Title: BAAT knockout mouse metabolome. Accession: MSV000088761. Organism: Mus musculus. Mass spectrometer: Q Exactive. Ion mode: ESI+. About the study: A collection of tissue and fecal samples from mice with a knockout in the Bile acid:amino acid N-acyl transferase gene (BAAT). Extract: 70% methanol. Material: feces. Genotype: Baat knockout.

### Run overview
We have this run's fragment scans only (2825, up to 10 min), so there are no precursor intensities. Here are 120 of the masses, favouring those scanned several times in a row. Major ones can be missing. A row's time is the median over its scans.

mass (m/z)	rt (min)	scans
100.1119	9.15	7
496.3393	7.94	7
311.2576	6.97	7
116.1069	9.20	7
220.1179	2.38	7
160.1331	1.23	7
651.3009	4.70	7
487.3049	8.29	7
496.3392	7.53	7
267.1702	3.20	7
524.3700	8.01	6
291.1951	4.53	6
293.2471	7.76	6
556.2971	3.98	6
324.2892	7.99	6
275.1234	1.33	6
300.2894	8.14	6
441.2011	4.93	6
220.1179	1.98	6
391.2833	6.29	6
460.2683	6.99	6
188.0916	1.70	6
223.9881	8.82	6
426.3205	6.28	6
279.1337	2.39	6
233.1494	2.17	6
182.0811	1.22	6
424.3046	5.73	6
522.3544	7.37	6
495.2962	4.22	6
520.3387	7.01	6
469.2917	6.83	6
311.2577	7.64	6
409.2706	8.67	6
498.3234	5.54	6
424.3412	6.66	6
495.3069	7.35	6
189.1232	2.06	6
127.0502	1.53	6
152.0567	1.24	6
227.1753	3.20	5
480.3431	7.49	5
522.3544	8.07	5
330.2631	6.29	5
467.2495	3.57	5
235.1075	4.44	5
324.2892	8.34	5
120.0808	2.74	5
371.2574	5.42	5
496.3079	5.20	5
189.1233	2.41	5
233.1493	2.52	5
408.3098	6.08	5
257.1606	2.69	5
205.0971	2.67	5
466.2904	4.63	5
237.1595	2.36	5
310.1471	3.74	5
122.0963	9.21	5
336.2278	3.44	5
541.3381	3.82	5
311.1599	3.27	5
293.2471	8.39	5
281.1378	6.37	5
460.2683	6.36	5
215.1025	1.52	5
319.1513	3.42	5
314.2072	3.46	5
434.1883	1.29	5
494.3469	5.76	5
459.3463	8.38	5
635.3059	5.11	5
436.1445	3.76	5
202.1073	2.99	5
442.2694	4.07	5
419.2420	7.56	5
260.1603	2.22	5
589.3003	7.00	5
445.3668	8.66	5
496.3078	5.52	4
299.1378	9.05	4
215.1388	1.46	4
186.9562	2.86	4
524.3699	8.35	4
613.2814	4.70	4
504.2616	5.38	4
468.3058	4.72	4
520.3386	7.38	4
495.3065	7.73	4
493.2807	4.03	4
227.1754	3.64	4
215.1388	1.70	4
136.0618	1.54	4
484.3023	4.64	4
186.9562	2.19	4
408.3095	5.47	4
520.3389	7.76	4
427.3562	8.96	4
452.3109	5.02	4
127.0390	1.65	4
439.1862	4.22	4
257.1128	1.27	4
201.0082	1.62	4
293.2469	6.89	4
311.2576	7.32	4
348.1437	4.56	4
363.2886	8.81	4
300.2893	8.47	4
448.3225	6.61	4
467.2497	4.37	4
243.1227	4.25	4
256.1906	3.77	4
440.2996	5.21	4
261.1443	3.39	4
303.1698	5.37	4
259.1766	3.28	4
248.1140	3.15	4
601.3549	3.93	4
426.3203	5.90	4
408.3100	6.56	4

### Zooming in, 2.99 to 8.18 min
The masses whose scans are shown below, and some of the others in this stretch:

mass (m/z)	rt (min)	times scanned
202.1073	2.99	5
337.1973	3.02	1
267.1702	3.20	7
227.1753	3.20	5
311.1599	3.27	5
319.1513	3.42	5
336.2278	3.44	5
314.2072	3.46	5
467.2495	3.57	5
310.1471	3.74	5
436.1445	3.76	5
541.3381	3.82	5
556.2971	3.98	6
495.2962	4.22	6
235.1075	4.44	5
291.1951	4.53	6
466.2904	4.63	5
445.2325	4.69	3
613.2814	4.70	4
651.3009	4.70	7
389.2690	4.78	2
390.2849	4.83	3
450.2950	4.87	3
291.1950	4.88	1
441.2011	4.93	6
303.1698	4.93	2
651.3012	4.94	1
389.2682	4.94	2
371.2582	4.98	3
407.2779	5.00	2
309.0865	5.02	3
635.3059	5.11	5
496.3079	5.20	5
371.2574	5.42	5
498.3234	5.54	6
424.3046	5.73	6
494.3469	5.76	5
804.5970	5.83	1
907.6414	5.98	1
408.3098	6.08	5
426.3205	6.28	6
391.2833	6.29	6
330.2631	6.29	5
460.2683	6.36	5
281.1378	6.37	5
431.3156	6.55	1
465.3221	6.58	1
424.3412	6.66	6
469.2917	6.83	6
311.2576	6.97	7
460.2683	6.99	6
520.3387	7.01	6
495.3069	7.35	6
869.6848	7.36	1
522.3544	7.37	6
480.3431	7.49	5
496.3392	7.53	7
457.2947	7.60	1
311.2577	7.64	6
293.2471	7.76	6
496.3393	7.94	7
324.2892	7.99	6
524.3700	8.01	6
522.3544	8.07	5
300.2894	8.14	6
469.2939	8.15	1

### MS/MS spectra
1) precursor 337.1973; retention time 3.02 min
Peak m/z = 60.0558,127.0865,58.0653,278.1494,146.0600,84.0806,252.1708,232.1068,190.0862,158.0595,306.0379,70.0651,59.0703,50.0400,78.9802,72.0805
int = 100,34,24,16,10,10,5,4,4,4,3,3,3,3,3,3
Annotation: Tentative formulas, best first: C15H25N6O3+ 0.18. Fragments with one fitting formula: 127.0865 C6H11N2O+, 84.0806 C5H10N+, 58.0653 C3H8N+.

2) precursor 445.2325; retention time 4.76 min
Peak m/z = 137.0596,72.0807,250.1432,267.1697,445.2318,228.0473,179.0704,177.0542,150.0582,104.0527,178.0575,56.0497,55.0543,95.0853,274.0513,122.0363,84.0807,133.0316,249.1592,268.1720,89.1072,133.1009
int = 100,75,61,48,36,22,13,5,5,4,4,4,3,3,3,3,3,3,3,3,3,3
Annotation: [M+H]+ of C24H32N2O6; best candidate, uncertain: JBIR-94, COc1cc(CCC(=O)NCCCCNC(=O)CCc2ccc(O)c(OC)c2)ccc1O. Confidence 0.67.
Peak formulas, by exact mass: 72.0807 C4H10N+; 137.0596 C8H9O2+; 177.0542 C10H9O3+; 179.0704 C10H11O3+; 250.1432 C14H20NO3+; 267.1697 C14H23N2O3+; 445.2318 C24H33N2O6+ (precursor)
Possible structures for C24H32N2O6 [M+H]+ (probability): JBIR-94, COc1cc(CCC(=O)NCCCCNC(=O)CCc2ccc(O)c(OC)c2)ccc1O 0.67; none of these 0.33

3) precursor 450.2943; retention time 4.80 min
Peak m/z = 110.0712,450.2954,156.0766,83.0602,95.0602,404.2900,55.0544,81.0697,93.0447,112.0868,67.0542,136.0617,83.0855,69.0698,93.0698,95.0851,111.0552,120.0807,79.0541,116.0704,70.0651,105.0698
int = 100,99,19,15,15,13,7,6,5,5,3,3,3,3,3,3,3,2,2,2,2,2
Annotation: C24H40N3O5+; most likely C24H39N3O5 as [M+H]+. No structure assigned. Confidence 0.79.
Peak formulas, by exact mass: 55.0544 C4H7+; 81.0697 C6H9+; 83.0602 C4H7N2+; 93.0447 C5H5N2+; 95.0602 C5H7N2+; 110.0712 C5H8N3+; 112.0868 C5H10N3+; 156.0766 C6H10N3O2+; 404.2900 C23H38N3O3+ (loss of CH2O2); 450.2954 C24H40N3O5+ (precursor)

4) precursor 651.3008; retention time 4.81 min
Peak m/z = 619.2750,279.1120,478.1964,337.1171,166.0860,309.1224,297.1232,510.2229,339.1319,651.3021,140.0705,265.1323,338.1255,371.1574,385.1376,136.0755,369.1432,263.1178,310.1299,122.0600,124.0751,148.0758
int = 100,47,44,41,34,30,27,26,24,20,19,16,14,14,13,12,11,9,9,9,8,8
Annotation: C34H43N4O9+; most likely C34H42N4O9 as [M+H]+. No structure assigned. Confidence 0.80. Likely class: Tetrapyrroles and derivatives.
Peak formulas, by exact mass: 122.0600 C7H8NO+; 124.0751 C7H10NO+; 136.0755 C8H10NO+; 140.0705 C7H10NO2+; 148.0758 C9H10NO+; 166.0860 C9H12NO2+; 263.1178 C17H15N2O+; 265.1323 C17H17N2O+; 279.1120 C17H15N2O2+; 297.1232 C17H17N2O3+; 309.1224 C18H17N2O3+; 337.1171 C19H17N2O4+; 338.1255 C19H18N2O4+•; 339.1319 C16H21NO7+•; 369.1432 C20H21N2O5+; 371.1574 C17H25NO8+•; 385.1376 C20H21N2O6+; 478.1964 C26H28N3O6+; 510.2229 C27H32N3O7+; 619.2750 C33H39N4O8+ (loss of CH4O); 651.3021 C34H43N4O9+ (precursor)
Possible structures for C34H42N4O9 [M+H]+ (probability): COC(=O)C1C(=O)c2c([nH]c(CC3NC(=O)C(C)=C3CCO)c2C)C1c1[nH]c(CC2NC(=O)C(CCO)=C2C)c(C)c1CCC(=O)O (in silico) 0.06; COC(=O)C1C(=O)c2c([nH]c(Cc3[nH]c(C=O)c(C)c3CCO)c2C)C1c1[nH]c(CC2NC(=O)C(CO)C2C)c(C)c1CCC(=O)O (in silico) 0.04; none of these 0.90

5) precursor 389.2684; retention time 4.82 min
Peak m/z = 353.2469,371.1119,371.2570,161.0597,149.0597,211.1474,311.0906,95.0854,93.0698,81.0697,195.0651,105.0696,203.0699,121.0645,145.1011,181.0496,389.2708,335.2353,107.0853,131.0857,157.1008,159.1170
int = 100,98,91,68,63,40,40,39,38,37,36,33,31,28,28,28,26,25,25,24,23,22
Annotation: Best ion formula, uncertain: C24H37O4+. Confidence 0.88. Likely class: Steroids and steroid derivatives. This scan alone may not settle the call.
Peak formulas, by exact mass: 81.0697 C6H9+; 93.0698 C7H9+; 95.0854 C7H11+; 105.0696 C8H9+; 107.0853 C8H11+; 121.0645 C8H9O+; 131.0857 C10H11+; 145.1011 C11H13+; 149.0597 C9H9O2+; 157.1008 C12H13+; 159.1170 C12H15+; 161.0597 C10H9O2+; 181.0496 C9H9O4+; 195.0651 C10H11O4+; 203.0699 C12H11O3+; 211.1474 C16H19+; 335.2353 C24H31O+ (loss of 3 H2O); 353.2469 C24H33O2+ (loss of 2 H2O); 371.2570 C24H35O3+ (loss of H2O); 389.2708 C24H37O4+ (precursor)

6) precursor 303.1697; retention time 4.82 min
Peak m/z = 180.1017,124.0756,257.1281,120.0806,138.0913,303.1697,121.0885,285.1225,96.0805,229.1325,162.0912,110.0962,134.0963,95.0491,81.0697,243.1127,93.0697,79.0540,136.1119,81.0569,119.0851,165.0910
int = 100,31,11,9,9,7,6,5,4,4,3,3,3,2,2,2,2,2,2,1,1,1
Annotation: Best ion formula, uncertain: C17H23N2O3+. Confidence 0.75.
Peak formulas, by exact mass: 96.0805 C6H10N+; 120.0806 C8H10N+; 124.0756 C7H10NO+; 138.0913 C8H12NO+; 180.1017 C10H14NO2+; 257.1281 C15H17N2O2+ (loss of C2H6O); 303.1697 C17H23N2O3+ (precursor)

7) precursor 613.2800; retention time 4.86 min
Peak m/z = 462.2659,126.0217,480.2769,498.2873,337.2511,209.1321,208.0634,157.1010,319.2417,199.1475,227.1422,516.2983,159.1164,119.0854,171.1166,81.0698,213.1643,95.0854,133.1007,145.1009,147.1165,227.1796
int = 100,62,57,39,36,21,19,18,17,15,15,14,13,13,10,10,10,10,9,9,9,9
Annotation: Tentatively 3-Sulfocholyltaurine, CC(CCC(=O)NCCS(=O)(=O)O)C1CCC2C3C(O)CC4CC(OS(=O)(=O)O)CCC4(C)C3CC(O)C12C or a related isomer (C26H45NO10S2, [M+NH4]+). Confidence 0.52. Likely class: Steroids and steroid derivatives.
Peak formulas, by exact mass: 81.0698 C6H9+; 95.0854 C7H11+; 119.0854 C9H11+; 126.0217 C2H8NO3S+; 133.1007 C10H13+; 145.1009 C11H13+; 147.1165 C11H15+; 157.1010 C12H13+; 159.1164 C12H15+; 171.1166 C13H15+; 199.1475 C15H19+; 208.0634 C7H14NO4S+; 213.1643 C16H21+; 227.1422 C16H19O+; 227.1796 C17H23+; 516.2983 C26H46NO7S+ (loss of H3NO3S)
Possible structures for C26H45NO10S2 [M+NH4]+ (probability): 3-Sulfocholyltaurine, CC(CCC(=O)NCCS(=O)(=O)O)C1CCC2C3C(O)CC4CC(OS(=O)(=O)O)CCC4(C)C3CC(O)C12C 0.26; CC(CCC(=O)NCCS(=O)(=O)O)C1CCC2C3C(OS(=O)(=O)O)CC4CC(O)CCC4(C)C3CC(O)C12C 0.16; none of these 0.58

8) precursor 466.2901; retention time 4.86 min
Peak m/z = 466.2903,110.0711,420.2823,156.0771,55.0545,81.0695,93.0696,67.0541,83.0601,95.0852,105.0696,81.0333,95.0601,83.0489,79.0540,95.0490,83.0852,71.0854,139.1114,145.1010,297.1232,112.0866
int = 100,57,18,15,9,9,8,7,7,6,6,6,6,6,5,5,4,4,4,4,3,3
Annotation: Best ion formula, uncertain: C24H40N3O6+. Confidence 0.64.
Peak formulas, by exact mass: 55.0545 C4H7+; 67.0541 C5H7+; 71.0854 C5H11+; 79.0540 C6H7+; 81.0333 C5H5O+; 81.0695 C6H9+; 83.0489 C5H7O+; 83.0601 C4H7N2+; 83.0852 C6H11+; 93.0696 C7H9+; 95.0490 C6H7O+; 95.0601 C5H7N2+; 95.0852 C7H11+; 105.0696 C8H9+; 110.0711 C5H8N3+; 112.0866 C5H10N3+; 139.1114 C9H15O+; 145.1010 C11H13+; 156.0771 C6H10N3O2+; 466.2903 C24H40N3O6+ (precursor)

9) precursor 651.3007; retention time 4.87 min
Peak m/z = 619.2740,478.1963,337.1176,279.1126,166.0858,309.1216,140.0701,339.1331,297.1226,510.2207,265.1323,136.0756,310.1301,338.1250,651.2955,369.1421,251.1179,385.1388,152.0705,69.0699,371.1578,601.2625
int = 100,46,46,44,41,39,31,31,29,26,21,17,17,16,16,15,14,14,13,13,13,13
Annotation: C34H43N4O9+; most likely C34H42N4O9 as [M+H]+. No structure assigned. Confidence 0.79. Likely class: Tetrapyrroles and derivatives.
Peak formulas, by exact mass: 69.0699 C5H9+; 136.0756 C8H10NO+; 140.0701 C7H10NO2+; 152.0705 C8H10NO2+; 166.0858 C9H12NO2+; 251.1179 C16H15N2O+; 265.1323 C17H17N2O+; 279.1126 C17H15N2O2+; 297.1226 C17H17N2O3+; 309.1216 C15H19NO6+•; 310.1301 C18H18N2O3+•; 337.1176 C19H17N2O4+; 338.1250 C19H18N2O4+•; 339.1331 C19H19N2O4+; 369.1421 C17H23NO8+•; 371.1578 C17H25NO8+•; 385.1388 C20H21N2O6+; 478.1963 C26H28N3O6+; 510.2207 C27H32N3O7+; 601.2625 C33H37N4O7+; 619.2740 C33H39N4O8+ (loss of CH4O); 651.2955 C34H43N4O9+ (precursor)
Possible structures for C34H42N4O9 [M+H]+ (probability): COC(=O)C1C(=O)c2c([nH]c(CC3NC(=O)C(C)=C3CCO)c2C)C1c1[nH]c(CC2NC(=O)C(CCO)=C2C)c(C)c1CCC(=O)O (in silico) 0.06; COC(=O)C1C(=O)c2c([nH]c(Cc3[nH]c(C=O)c(C)c3CCO)c2C)C1c1[nH]c(CC2NC(=O)C(CO)C2C)c(C)c1CCC(=O)O (in silico) 0.04; none of these 0.90

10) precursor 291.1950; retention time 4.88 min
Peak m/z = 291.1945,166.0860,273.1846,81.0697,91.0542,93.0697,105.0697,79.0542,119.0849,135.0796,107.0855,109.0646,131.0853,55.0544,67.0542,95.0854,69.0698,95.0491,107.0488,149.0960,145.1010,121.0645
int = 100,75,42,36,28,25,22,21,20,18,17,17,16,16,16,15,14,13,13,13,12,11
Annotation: Composition C18H27O3+; not identified further. Confidence 0.97.
Peak formulas, by exact mass: 55.0544 C4H7+; 67.0542 C5H7+; 69.0698 C5H9+; 79.0542 C6H7+; 81.0697 C6H9+; 91.0542 C7H7+; 93.0697 C7H9+; 95.0491 C6H7O+; 95.0854 C7H11+; 105.0697 C8H9+; 107.0488 C7H7O+; 107.0855 C8H11+; 109.0646 C7H9O+; 119.0849 C9H11+; 121.0645 C8H9O+; 131.0853 C10H11+; 135.0796 C9H11O+; 145.1010 C11H13+; 149.0960 C10H13O+; 273.1846 C18H25O2+ (loss of H2O); 291.1945 C18H27O3+ (precursor)

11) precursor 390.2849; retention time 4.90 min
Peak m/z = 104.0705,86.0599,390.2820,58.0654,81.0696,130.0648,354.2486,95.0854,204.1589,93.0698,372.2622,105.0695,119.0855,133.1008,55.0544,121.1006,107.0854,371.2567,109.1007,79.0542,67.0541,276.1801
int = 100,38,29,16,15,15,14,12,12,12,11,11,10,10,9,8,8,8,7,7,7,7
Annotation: Best ion formula, uncertain: C20H40NO6+. This scan alone may not settle the call. Confidence 0.72.
Peak formulas, by exact mass: 55.0544 C4H7+; 58.0654 C3H8N+; 67.0541 C5H7+; 79.0542 C6H7+; 81.0696 C6H9+; 86.0599 C4H8NO+; 93.0698 C7H9+; 95.0854 C7H11+; 104.0705 C4H10NO2+; 105.0695 C8H9+; 107.0854 C8H11+; 109.1007 C8H13+; 119.0855 C9H11+; 121.1006 C9H13+; 130.0648 C9H8N+; 133.1008 C10H13+; 204.1589 C10H22NO3+; 276.1801 C13H26NO5+; 390.2820 C20H40NO6+ (precursor)

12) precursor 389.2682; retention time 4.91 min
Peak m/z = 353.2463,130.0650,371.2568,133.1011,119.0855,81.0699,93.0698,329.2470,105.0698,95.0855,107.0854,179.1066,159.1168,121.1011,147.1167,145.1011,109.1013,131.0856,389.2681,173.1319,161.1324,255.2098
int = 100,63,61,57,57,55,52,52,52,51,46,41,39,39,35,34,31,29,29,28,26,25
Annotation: Best ion formula, uncertain: C24H37O4+. Confidence 0.80.
Peak formulas, by exact mass: 81.0699 C6H9+; 93.0698 C7H9+; 95.0855 C7H11+; 105.0698 C8H9+; 107.0854 C8H11+; 109.1013 C8H13+; 119.0855 C9H11+; 121.1011 C9H13+; 131.0856 C10H11+; 133.1011 C10H13+; 145.1011 C11H13+; 147.1167 C11H15+; 159.1168 C12H15+; 161.1324 C12H17+; 173.1319 C13H17+; 179.1066 C11H15O2+; 255.2098 C19H27+; 329.2470 C22H33O2+ (loss of C2H4O2); 353.2463 C24H33O2+ (loss of 2 H2O); 371.2568 C24H35O3+ (loss of H2O); 389.2681 C24H37O4+ (precursor)

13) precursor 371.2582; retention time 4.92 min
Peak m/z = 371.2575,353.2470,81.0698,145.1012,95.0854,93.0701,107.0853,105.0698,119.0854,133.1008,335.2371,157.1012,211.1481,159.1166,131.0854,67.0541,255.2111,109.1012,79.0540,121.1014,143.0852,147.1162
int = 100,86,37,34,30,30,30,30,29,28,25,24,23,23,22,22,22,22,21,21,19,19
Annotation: Precursor loses H2O to 353.2470, 2 H2O to 335.2371. Fragments with one fitting formula: 159.1166 C12H15+, 157.1012 C12H13+, 147.1162 C11H15+, 145.1012 C11H13+, 143.0852 C11H11+, 133.1008 C10H13+, 131.0854 C10H11+, 121.1014 C9H13+, 119.0854 C9H11+, 109.1012 C8H13+, 107.0853 C8H11+, 105.0698 C8H9+, 95.0854 C7H11+, 93.0701 C7H9+, 81.0698 C6H9+, 79.0540 C6H7+, 67.0541 C5H7+.

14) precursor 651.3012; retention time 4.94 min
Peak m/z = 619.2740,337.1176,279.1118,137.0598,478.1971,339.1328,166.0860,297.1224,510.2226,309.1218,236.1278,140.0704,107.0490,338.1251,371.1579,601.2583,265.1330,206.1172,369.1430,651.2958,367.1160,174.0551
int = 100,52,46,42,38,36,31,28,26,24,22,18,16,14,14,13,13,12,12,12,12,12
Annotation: C34H43N4O9+; most likely C34H42N4O9 as [M+H]+. No structure assigned. Confidence 0.76. Likely class: Tetrapyrroles and derivatives.
Peak formulas, by exact mass: 107.0490 C7H7O+; 137.0598 C8H9O2+; 140.0704 C7H10NO2+; 166.0860 C9H12NO2+; 174.0551 C10H8NO2+; 206.1172 C12H16NO2+; 236.1278 C13H18NO3+; 265.1330 C17H17N2O+; 279.1118 C17H15N2O2+; 297.1224 C17H17N2O3+; 309.1218 C18H17N2O3+; 337.1176 C19H17N2O4+; 338.1251 C19H18N2O4+•; 339.1328 C19H19N2O4+; 369.1430 C20H21N2O5+; 371.1579 C17H25NO8+•; 478.1971 C26H28N3O6+; 510.2226 C27H32N3O7+; 619.2740 C33H39N4O8+ (loss of CH4O); 651.2958 C34H43N4O9+ (precursor)
Possible structures for C34H42N4O9 [M+H]+ (probability): COC(=O)C1C(=O)c2c([nH]c(CC3NC(=O)C(C)=C3CCO)c2C)C1c1[nH]c(CC2NC(=O)C(CCO)=C2C)c(C)c1CCC(=O)O (in silico) 0.06; COC(=O)C1C(=O)c2c([nH]c(Cc3[nH]c(C=O)c(C)c3CCO)c2C)C1c1[nH]c(CC2NC(=O)C(CO)C2C)c(C)c1CCC(=O)O (in silico) 0.04; none of these 0.90

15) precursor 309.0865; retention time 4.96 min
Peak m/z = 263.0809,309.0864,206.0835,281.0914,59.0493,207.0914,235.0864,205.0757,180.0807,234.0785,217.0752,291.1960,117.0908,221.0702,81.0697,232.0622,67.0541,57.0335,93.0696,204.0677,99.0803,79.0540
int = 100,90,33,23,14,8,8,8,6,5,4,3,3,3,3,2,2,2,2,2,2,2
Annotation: Likely Flazin, O=C(O)c1cc2c([nH]c3ccccc32)c(-c2ccc(CO)o2)n1 (C17H12N2O4, [M+H]+). Confidence 0.71. Likely class: Harmala alkaloids.
Peak formulas, by exact mass: 180.0807 C13H10N+; 205.0757 C14H9N2+; 206.0835 C14H10N2+•; 207.0914 C14H11N2+; 217.0752 C15H9N2+ (loss of C2H4O4); 235.0864 C15H11N2O+ (loss of C2H2O3); 263.0809 C16H11N2O2+ (loss of CH2O2); 281.0914 C16H13N2O3+ (loss of CO); 309.0864 C17H13N2O4+ (precursor)
Possible structures for C17H12N2O4 [M+H]+ (probability): Flazin, O=C(O)c1cc2c([nH]c3ccccc32)c(-c2ccc(CO)o2)n1 0.71; none of these 0.29

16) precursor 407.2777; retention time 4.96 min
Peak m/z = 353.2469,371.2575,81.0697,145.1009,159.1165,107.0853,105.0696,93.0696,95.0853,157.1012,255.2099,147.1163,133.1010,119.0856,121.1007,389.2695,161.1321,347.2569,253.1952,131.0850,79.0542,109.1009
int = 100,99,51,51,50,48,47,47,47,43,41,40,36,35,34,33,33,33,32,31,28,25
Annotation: C24H39O5+; most likely C24H38O5 as [M+H]+. No structure assigned. Confidence 0.84. Likely class: Steroids and steroid derivatives.
Peak formulas, by exact mass: 79.0542 C6H7+; 81.0697 C6H9+; 93.0696 C7H9+; 95.0853 C7H11+; 105.0696 C8H9+; 107.0853 C8H11+; 109.1009 C8H13+; 119.0856 C9H11+; 121.1007 C9H13+; 131.0850 C10H11+; 133.1010 C10H13+; 145.1009 C11H13+; 147.1163 C11H15+; 157.1012 C12H13+; 159.1165 C12H15+; 161.1321 C12H17+; 255.2099 C19H27+; 347.2569 C22H35O3+ (loss of C2H4O2); 353.2469 C24H33O2+ (loss of 3 H2O); 371.2575 C24H35O3+ (loss of 2 H2O); 389.2695 C24H37O4+ (loss of H2O)
Possible structures for C24H38O5 [M+H]+ (probability): CC(CCC(=O)O)C1CCC2C3C(=O)C(O)C4CC(O)CCC4(C)C3CCC12C 0.05; 3alpha,12beta-Dihydroxy-11-oxo-5beta-cholan-24-oic Acid, CC(CCC(=O)O)C1CCC2C3CCC4CC(O)CCC4(C)C3C(=O)C(O)C12C 0.04; CC(CCC(=O)O)C1CCC2C3C(=O)CC4CC(O)CCC4(C)C3C(O)CC12C 0.03; CC12CCC(O)CC1C(=O)CC1C2CCC2(C)C(C(CO)CCC(=O)O)CCC12 (in silico) 0.03; none of these 0.85

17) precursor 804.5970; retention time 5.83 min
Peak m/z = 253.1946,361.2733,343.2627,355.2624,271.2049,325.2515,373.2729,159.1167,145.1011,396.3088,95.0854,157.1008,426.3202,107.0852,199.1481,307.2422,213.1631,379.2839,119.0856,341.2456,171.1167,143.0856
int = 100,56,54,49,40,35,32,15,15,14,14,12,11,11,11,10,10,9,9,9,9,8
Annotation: Fragments with one fitting formula: 171.1167 C13H15+, 159.1167 C12H15+, 157.1008 C12H13+, 145.1011 C11H13+, 143.0856 C11H11+, 119.0856 C9H11+, 107.0852 C8H11+, 95.0854 C7H11+.

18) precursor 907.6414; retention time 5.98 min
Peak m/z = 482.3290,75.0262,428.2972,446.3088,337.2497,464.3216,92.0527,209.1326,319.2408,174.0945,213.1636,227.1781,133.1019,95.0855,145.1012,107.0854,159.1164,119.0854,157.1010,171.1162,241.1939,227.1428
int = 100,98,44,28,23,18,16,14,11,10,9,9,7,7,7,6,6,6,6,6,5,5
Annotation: Fragments with one fitting formula: 171.1162 C13H15+, 159.1164 C12H15+, 157.1010 C12H13+, 145.1012 C11H13+, 119.0854 C9H11+, 107.0854 C8H11+, 95.0855 C7H11+.

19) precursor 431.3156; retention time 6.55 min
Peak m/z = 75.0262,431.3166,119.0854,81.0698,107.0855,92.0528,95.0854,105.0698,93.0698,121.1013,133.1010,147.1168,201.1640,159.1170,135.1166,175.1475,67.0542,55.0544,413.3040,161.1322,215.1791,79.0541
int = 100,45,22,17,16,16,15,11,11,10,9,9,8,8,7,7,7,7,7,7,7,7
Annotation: Best ion formula, uncertain: C27H43O4+.

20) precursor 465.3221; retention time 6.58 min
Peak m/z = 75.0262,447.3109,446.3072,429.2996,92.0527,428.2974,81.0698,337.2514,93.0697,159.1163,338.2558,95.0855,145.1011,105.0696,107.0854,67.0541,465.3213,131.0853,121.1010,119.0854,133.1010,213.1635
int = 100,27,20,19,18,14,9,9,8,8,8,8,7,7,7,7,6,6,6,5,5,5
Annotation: Best ion formula, uncertain: C27H45O6+. This scan alone may not settle the call. Much of the strong signal is not assigned to this ion.

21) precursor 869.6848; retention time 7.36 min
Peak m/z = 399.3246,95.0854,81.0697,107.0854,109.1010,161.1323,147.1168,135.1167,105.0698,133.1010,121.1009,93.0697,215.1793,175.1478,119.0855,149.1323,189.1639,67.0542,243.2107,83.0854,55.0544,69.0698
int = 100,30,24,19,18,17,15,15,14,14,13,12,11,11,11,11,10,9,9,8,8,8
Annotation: Best ion formula, uncertain: C54H93O8+. Confidence 0.86. Likely class: Steroids and steroid derivatives.
Peak formulas, by exact mass: 55.0544 C4H7+; 67.0542 C5H7+; 69.0698 C5H9+; 81.0697 C6H9+; 83.0854 C6H11+; 93.0697 C7H9+; 95.0854 C7H11+; 105.0698 C8H9+; 107.0854 C8H11+; 109.1010 C8H13+; 119.0855 C9H11+; 121.1009 C9H13+; 133.1010 C10H13+; 135.1167 C10H15+; 147.1168 C11H15+; 149.1323 C11H17+; 161.1323 C12H17+; 175.1478 C13H19+; 189.1639 C14H21+; 215.1793 C16H23+; 243.2107 C18H27+; 399.3246 C27H43O2+

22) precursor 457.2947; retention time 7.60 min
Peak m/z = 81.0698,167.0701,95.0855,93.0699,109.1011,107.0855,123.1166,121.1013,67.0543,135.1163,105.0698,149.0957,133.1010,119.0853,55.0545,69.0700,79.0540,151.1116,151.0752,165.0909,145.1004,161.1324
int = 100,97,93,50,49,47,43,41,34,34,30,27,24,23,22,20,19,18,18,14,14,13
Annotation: Best ion formula, uncertain: C28H41O5+. Confidence 0.78.
Peak formulas, by exact mass: 55.0545 C4H7+; 67.0543 C5H7+; 69.0700 C5H9+; 79.0540 C6H7+; 81.0698 C6H9+; 93.0699 C7H9+; 95.0855 C7H11+; 105.0698 C8H9+; 107.0855 C8H11+; 109.1011 C8H13+; 119.0853 C9H11+; 121.1013 C9H13+; 123.1166 C9H15+; 133.1010 C10H13+; 135.1163 C10H15+; 145.1004 C11H13+; 149.0957 C10H13O+; 151.0752 C9H11O2+; 151.1116 C10H15O+; 161.1324 C12H17+; 165.0909 C10H13O2+; 167.0701 C9H11O3+

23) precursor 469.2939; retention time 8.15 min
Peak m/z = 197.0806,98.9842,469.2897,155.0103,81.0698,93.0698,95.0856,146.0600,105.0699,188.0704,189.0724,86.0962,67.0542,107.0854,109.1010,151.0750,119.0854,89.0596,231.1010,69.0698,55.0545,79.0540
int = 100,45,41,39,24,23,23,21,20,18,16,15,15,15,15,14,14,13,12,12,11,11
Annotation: Fragments with one fitting formula: 119.0854 C9H11+, 109.1010 C8H13+, 107.0854 C8H11+, 105.0699 C8H9+, 95.0856 C7H11+, 93.0698 C7H9+, 89.0596 C4H9O2+, 86.0962 C5H12N+, 81.0698 C6H9+, 79.0540 C6H7+, 69.0698 C5H9+, 67.0542 C5H7+, 55.0545 C4H7+.

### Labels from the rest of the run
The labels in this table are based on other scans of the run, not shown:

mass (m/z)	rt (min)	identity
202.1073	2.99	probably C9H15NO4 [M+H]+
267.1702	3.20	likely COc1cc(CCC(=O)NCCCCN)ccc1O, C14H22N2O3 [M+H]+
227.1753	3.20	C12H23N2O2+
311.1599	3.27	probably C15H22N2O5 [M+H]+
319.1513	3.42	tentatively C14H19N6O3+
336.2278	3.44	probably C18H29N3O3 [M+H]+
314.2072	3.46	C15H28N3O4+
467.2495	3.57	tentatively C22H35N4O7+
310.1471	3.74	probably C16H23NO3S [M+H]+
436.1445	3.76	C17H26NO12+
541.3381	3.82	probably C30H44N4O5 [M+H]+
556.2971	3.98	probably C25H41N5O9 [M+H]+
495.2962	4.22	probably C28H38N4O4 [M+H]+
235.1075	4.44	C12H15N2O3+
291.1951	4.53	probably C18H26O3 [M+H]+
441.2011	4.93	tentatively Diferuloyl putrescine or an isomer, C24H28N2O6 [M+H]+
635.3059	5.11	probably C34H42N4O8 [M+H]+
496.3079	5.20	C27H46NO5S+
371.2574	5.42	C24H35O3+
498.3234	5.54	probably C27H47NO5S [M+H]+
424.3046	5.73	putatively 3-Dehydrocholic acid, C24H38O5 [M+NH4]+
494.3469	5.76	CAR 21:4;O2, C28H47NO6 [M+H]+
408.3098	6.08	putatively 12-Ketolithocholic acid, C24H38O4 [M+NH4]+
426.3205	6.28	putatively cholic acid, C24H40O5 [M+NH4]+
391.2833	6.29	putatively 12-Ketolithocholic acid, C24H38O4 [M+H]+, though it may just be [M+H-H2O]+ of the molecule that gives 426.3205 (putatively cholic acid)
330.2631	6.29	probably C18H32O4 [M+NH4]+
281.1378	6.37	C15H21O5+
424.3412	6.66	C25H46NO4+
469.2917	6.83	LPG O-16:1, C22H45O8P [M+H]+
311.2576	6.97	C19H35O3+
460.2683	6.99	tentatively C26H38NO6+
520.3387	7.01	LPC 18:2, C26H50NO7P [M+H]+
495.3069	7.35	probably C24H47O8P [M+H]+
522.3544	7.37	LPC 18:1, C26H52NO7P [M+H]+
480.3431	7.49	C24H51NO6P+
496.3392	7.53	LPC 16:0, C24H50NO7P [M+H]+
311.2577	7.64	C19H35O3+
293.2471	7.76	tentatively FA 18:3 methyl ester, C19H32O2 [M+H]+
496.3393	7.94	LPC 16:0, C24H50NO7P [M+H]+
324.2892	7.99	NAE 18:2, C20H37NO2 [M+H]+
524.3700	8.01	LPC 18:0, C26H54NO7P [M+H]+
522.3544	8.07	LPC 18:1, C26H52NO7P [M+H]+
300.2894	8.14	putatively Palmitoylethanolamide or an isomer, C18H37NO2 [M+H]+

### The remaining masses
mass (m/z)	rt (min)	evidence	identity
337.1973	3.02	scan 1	unassigned
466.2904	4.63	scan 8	tentatively C24H40N3O6+
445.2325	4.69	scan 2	tentatively JBIR-94, C24H32N2O6 [M+H]+
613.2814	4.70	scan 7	tentatively 3-Sulfocholyltaurine or an isomer, C26H45NO10S2 [M+NH4]+
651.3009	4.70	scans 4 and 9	probably C34H42N4O9 [M+H]+
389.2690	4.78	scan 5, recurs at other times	tentatively C24H37O4+ (perhaps background, or a peak's tail)
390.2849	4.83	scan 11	tentatively C20H40NO6+
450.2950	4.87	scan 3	probably C24H39N3O5 [M+H]+
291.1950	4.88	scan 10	C18H27O3+
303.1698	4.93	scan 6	tentatively C17H23N2O3+
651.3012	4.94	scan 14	probably C34H42N4O9 [M+H]+
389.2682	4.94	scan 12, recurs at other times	tentatively C24H37O4+ (perhaps background, or a peak's tail)
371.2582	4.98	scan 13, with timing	probably [M+H-2H2O]+ of the molecule that gives 407.2779 (C24H38O5)
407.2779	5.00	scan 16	probably C24H38O5 [M+H]+
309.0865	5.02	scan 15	likely Flazin, C17H12N2O4 [M+H]+
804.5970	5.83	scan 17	unassigned
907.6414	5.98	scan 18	unassigned
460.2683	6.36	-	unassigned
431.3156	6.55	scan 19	tentatively C27H43O4+
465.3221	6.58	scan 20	tentatively C27H45O6+ (the spectrum may be mixed)
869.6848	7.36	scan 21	tentatively C54H93O8+
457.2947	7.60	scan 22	tentatively C28H41O5+
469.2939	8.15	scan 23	unassigned

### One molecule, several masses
- At 5.00 min, 2 masses probably come from one molecule, C24H38O5: 407.2779 [M+H]+ and 371.2582 [M+H-2H2O]+.